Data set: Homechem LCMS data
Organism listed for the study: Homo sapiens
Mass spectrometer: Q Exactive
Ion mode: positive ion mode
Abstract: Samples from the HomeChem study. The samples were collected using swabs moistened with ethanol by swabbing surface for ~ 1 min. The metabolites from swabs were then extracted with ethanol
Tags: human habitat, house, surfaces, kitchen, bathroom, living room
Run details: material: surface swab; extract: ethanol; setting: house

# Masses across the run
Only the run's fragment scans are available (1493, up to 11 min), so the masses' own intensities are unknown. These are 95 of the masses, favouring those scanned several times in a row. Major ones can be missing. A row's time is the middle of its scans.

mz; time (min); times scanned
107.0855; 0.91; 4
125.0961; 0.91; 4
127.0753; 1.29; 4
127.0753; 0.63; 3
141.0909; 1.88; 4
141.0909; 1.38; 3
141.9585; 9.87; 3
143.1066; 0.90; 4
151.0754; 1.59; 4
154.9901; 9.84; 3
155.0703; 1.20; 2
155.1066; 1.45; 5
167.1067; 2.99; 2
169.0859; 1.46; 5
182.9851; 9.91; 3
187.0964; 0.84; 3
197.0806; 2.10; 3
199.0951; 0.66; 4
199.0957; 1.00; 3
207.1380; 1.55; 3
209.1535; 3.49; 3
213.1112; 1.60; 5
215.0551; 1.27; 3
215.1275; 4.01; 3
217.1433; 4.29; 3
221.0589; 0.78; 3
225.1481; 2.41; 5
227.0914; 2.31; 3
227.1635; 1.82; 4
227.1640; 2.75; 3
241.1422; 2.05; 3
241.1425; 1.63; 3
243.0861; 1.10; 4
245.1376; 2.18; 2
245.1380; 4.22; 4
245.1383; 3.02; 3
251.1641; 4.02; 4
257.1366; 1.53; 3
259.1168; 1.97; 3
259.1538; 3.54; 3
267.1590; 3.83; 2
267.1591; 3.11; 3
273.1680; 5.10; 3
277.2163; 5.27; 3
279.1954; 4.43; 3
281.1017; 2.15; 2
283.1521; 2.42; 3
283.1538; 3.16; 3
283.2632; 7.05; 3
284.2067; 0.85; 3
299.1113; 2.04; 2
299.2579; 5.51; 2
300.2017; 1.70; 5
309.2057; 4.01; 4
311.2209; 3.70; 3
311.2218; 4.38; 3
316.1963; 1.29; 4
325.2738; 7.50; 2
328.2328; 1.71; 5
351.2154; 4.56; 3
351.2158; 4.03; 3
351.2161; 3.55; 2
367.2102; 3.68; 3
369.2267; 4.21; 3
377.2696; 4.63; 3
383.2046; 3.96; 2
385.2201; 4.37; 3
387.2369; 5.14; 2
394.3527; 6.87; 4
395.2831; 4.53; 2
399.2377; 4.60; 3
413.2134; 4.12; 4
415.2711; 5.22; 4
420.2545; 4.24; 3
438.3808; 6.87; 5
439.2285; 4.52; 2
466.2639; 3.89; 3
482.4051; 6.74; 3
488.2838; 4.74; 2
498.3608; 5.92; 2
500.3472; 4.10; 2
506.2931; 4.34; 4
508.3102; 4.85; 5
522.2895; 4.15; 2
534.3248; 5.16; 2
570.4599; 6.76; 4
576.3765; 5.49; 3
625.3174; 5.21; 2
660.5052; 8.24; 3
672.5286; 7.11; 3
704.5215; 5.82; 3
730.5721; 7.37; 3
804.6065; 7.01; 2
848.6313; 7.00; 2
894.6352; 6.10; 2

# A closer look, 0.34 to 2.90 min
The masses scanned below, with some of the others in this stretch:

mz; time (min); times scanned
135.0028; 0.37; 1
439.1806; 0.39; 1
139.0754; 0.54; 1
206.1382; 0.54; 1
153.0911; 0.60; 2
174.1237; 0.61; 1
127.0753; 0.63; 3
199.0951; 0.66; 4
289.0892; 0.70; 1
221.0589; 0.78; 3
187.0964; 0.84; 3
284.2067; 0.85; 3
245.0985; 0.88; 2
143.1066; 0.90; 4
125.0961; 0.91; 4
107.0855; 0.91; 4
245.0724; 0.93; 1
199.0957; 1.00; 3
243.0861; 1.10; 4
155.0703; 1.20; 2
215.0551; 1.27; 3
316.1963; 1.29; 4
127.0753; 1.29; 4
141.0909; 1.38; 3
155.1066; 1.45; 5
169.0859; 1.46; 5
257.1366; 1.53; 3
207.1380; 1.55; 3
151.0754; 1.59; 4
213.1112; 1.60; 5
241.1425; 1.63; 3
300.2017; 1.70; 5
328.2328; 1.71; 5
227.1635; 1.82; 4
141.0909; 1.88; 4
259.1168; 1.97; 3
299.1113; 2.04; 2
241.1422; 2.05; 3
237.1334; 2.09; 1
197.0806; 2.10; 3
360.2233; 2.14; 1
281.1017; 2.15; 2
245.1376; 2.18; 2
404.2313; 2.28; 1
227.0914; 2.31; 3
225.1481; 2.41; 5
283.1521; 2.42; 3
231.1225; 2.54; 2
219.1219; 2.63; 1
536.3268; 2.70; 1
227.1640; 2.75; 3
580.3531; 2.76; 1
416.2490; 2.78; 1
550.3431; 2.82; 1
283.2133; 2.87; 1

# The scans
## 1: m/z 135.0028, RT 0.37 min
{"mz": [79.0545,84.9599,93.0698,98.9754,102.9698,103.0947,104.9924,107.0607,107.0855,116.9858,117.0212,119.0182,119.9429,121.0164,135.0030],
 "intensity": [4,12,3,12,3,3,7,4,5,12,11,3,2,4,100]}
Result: Precursor loses CH2O to 104.9924.

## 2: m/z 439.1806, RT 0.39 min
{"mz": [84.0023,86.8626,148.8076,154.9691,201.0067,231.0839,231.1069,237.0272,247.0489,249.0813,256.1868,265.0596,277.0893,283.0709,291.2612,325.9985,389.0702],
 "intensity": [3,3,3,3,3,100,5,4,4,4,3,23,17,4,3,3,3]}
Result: Best ion formula, uncertain: C18H31O12+. This ion alone may not settle the call. Some main peaks are unassigned, so the spectrum may be mixed.

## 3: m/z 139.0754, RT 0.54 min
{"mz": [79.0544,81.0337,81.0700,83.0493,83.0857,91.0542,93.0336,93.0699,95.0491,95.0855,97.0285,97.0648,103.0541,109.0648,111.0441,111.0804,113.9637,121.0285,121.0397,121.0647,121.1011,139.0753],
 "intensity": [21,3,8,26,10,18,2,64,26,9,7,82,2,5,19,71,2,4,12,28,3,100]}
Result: Peaks explained: 121.0647 C8H9O+, 111.0804 C7H11O+, 97.0648 C6H9O+, 95.0491 C6H7O+, 93.0699 C7H9+, 83.0493 C5H7O+. Ion formula C8H11O2+; adduct and structure open. (p = 1.00)

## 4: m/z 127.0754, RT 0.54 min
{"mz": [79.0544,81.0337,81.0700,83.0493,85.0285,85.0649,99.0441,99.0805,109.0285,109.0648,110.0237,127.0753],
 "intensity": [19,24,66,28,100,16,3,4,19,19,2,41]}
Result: Fragments: 109.0648 C7H9O+, 85.0285 C4H5O2+, 83.0493 C5H7O+, 81.0700 C6H9+, 81.0337 C5H5O+, 79.0544 C6H7+. Ion formula C7H11O2+; adduct and structure open. (p = 1.00)

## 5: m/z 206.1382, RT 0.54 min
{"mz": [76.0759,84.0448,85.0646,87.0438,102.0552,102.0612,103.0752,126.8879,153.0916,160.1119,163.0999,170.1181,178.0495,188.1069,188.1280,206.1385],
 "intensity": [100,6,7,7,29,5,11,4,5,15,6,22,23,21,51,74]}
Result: Fragments: 188.1280 C9H18NO3+, 102.0552 C4H8NO2+, 76.0759 C3H10NO+. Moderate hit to Dexpanthenol, CC(C)(CO)C(O)C(=O)NCCCO; C9H19NO4 as [M+H]+. The formula is firmer than the structure. Compound class: Fatty Acyls.

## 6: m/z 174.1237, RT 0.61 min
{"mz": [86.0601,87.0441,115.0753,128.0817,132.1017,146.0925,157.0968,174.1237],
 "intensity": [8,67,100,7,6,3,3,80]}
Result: Peaks explained: 132.1017 C6H14NO2+, 128.0817 C5H10N3O+, 115.0753 C6H11O2+, 87.0441 C4H7O2+, 86.0601 C4H8NO+. Likely formula C7H15N3O2 ([M+H]+, ion C7H16N3O2+). (p = 0.99). Likely class: Carboxylic acids and derivatives.
Possible structures for C7H15N3O2 [M+H]+ (probability):
  ethyl 4-(diaminomethylideneamino)butanoate, CCOC(=O)CCCNC(=N)N (in silico) 0.17
  something else 0.83

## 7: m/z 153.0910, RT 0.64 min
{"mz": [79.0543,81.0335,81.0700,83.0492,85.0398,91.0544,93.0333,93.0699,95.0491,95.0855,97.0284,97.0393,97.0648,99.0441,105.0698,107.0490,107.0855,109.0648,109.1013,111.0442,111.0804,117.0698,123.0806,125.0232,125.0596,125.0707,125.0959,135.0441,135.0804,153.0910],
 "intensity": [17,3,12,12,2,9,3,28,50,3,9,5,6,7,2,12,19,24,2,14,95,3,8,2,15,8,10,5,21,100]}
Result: Ion formula C9H13O2+; adduct and structure open. (p = 1.00)

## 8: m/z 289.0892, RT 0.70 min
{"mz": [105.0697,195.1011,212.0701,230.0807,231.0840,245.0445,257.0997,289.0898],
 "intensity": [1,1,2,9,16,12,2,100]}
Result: Fragments: 231.0840 C8H16NaO6+, 105.0697 C8H9+. Best ion formula, uncertain: C10H18NaO8+.

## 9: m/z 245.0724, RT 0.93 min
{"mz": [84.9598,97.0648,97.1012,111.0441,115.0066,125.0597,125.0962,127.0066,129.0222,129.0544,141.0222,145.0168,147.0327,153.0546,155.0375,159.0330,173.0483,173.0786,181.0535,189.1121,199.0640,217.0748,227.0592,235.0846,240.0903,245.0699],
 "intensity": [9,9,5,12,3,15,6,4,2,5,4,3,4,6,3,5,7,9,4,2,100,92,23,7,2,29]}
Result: No annotation.

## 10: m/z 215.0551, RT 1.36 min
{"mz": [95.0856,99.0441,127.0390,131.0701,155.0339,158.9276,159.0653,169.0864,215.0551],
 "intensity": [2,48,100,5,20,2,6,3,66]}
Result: Precursor loses C2H4O2 to 155.0339. Peaks explained: 127.0390 C6H7O3+, 99.0441 C5H7O2+. Likely formula C9H10O6 ([M+H]+, ion C9H11O6+). (p = 0.76).
Possible structures for C9H10O6 [M+H]+ (probability):
  COC(=O)C=C1OC(=O)C(OC)=C1OC (in silico) 0.10
  dimethyl 4,5-dioxocyclopentane-1,3-dicarboxylate, COC(=O)C1CC(C(=O)OC)C(=O)C1=O 0.03
  COC(=O)c1ccc(C(O)C(=O)OC)o1 0.03
  something else 0.84

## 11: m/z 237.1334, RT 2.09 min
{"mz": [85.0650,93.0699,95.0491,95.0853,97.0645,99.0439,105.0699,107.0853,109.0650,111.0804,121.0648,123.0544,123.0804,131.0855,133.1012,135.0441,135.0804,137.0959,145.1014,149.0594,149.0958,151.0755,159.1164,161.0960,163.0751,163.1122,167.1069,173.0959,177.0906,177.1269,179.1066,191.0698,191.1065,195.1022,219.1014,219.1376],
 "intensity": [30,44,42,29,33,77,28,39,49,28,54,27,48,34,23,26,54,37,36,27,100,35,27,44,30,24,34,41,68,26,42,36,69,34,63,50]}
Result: Fragments: 135.0804 C9H11O+, 121.0648 C8H9O+, 109.0650 C7H9O+, 99.0439 C5H7O2+. Best ion formula, uncertain: C10H21O6+.

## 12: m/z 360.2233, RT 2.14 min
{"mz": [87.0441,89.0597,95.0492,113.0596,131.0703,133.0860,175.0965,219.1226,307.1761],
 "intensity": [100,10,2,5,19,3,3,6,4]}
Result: Best ion formula, uncertain: C14H34NO9+. This ion alone may not settle the call. (p = 0.63)

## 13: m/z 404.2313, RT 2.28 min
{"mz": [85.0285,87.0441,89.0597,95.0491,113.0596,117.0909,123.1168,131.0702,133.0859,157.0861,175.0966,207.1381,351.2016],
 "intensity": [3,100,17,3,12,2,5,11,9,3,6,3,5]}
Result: Low-mass fragments fit 133.0859 C6H13O3+, 131.0702 C6H11O3+, 113.0596 C6H9O2+, 89.0597 C4H9O2+, 87.0441 C4H7O2+. Often a marker: 89.0597 (polyethylene glycol unit); isomers are possible.

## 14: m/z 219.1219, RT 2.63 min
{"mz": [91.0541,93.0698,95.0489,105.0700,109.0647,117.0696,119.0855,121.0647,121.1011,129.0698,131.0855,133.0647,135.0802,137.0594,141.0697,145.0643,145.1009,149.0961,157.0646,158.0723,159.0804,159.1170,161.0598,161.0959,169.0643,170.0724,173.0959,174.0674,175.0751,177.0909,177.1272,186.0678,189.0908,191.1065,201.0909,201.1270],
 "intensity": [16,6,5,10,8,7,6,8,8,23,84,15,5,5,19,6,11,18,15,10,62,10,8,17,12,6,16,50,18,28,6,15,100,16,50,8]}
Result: Best ion formula, uncertain: C10H19O5+. This ion alone may not settle the call. Some main peaks are unassigned, so the spectrum may be mixed.

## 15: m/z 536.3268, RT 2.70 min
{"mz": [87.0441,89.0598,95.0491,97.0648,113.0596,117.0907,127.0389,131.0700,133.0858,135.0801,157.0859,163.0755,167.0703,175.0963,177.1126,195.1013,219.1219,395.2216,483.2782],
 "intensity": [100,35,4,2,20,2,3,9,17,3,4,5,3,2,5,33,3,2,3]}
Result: Peaks explained: 89.0598 C4H9O2+, 87.0441 C4H7O2+. Likely formula C22H46O13 ([M+NH4]+, ion C22H50NO13+). (p = 0.82)

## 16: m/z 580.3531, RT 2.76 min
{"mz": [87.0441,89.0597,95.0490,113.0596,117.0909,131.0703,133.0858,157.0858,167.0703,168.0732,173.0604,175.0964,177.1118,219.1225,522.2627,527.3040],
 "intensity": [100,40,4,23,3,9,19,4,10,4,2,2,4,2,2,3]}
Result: Best ion formula, uncertain: C24H54NO14+. (p = 0.66). Likely class: Organooxygen compounds.
Possible structures for C24H50O14 [M+NH4]+ (probability):
  OCCOCCOCCOCCOCCOCCOCCOCCOCCOCCOCCOCCOO 0.20
  OCCOCCOCCOCCOCCOCCOOCCOCCOCCOCCOCCOCCO 0.04
  something else 0.76

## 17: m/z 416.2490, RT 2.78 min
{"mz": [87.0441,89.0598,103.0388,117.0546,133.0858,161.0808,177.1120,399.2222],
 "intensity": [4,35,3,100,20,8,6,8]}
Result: Assigned ions: 399.2222 C17H35O10+, 133.0858 C6H13O3+, 117.0546 C5H9O3+, 89.0598 C4H9O2+. [M+NH4]+ of C17H34O10; a weak lead is COC(=O)COCCOCCOCCOCCOCCOCCOCCO or something close to it. (p = 0.52). Likely class: Carboxylic acids and derivatives.
Possible structures for C17H34O10 [M+NH4]+ (probability):
  COC(=O)COCCOCCOCCOCCOCCOCCOCCO 0.38
  something else 0.62

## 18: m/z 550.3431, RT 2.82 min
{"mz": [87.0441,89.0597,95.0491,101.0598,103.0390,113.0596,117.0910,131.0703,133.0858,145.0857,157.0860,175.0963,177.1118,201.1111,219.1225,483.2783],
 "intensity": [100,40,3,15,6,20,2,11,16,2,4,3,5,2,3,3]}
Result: Assigned ions: 113.0596 C6H9O2+, 89.0597 C4H9O2+, 87.0441 C4H7O2+. Likely formula C23H48O13 ([M+NH4]+, ion C23H52NO13+). (p = 0.73).
Possible structures for C23H48O13 [M+NH4]+ (probability):
  COC(O)COCCOCCOCCOCCOCCOCCOCCOCCOCCOCCO 0.18
  OCCOCCOCCOCC(COCCOCCO)(COCCOCCO)COCCOCCO 0.04
  something else 0.78

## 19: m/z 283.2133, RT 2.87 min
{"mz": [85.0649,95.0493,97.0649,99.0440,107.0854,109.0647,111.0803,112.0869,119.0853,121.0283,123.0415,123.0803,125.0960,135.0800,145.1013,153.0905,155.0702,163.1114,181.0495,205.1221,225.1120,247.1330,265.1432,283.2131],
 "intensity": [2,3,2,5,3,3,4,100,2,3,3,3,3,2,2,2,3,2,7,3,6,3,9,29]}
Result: Low-mass fragments fit 112.0869 C5H10N3+. Formula candidates: C14H27N4O2+, score 0.14.

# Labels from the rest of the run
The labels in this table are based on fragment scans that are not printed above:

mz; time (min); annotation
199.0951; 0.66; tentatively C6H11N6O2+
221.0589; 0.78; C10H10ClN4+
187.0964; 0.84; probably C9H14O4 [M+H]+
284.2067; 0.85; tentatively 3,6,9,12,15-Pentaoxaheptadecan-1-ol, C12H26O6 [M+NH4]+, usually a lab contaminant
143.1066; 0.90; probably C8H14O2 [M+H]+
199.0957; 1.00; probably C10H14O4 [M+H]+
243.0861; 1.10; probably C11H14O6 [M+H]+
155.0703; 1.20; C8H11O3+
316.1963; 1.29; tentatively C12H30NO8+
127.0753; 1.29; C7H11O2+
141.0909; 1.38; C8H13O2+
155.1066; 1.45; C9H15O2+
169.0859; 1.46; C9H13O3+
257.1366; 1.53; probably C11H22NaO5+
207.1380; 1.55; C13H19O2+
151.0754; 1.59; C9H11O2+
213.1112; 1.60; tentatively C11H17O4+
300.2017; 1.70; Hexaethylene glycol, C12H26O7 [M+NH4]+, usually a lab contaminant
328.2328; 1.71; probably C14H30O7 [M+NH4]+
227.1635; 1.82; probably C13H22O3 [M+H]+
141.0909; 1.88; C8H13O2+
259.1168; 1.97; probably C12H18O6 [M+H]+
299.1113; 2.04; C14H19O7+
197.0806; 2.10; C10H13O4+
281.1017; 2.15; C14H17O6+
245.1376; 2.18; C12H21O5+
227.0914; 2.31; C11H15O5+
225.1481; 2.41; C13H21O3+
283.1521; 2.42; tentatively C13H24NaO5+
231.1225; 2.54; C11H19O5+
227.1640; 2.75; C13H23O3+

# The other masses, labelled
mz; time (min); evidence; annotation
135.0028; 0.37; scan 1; unknown
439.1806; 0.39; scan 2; tentatively C18H31O12+ (the spectrum may be mixed)
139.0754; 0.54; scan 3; C8H11O2+
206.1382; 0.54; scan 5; tentatively Dexpanthenol or an isomer, C9H19NO4 [M+H]+
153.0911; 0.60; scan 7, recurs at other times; C9H13O2+ (perhaps background, or a peak's tail)
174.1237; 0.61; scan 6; probably C7H15N3O2 [M+H]+
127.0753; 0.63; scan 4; C7H11O2+
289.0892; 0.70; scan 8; tentatively C10H18NaO8+
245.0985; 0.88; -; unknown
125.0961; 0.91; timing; probably [M+H-H2O]+ of the molecule that gives 143.1066 (C8H14O2)
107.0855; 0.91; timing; probably [M+H-2H2O]+ of the molecule that gives 143.1066 (C8H14O2)
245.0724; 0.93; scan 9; unknown
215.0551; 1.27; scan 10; probably C9H10O6 [M+H]+
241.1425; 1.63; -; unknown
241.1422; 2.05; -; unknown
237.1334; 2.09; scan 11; tentatively C10H21O6+
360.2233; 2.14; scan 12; tentatively C14H34NO9+, in a PEG-type series, so probably a contaminant
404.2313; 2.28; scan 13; unknown
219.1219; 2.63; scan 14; tentatively C10H19O5+ (the spectrum may be mixed)
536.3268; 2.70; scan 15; probably C22H46O13 [M+NH4]+, in a PEG-type series, so probably a contaminant
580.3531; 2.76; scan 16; tentatively C24H54NO14+, in a PEG-type series, so probably a contaminant
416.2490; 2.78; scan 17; tentatively COC(=O)COCCOCCOCCOCCOCCOCCOCCO or an isomer, C17H34O10 [M+NH4]+, usually a lab contaminant
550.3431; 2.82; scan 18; probably C23H48O13 [M+NH4]+
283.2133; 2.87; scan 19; unknown

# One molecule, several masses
- At 0.90 min, 3 masses probably come from one molecule, C8H14O2: 143.1066 [M+H]+, 125.0961 [M+H-H2O]+ and 107.0855 [M+H-2H2O]+.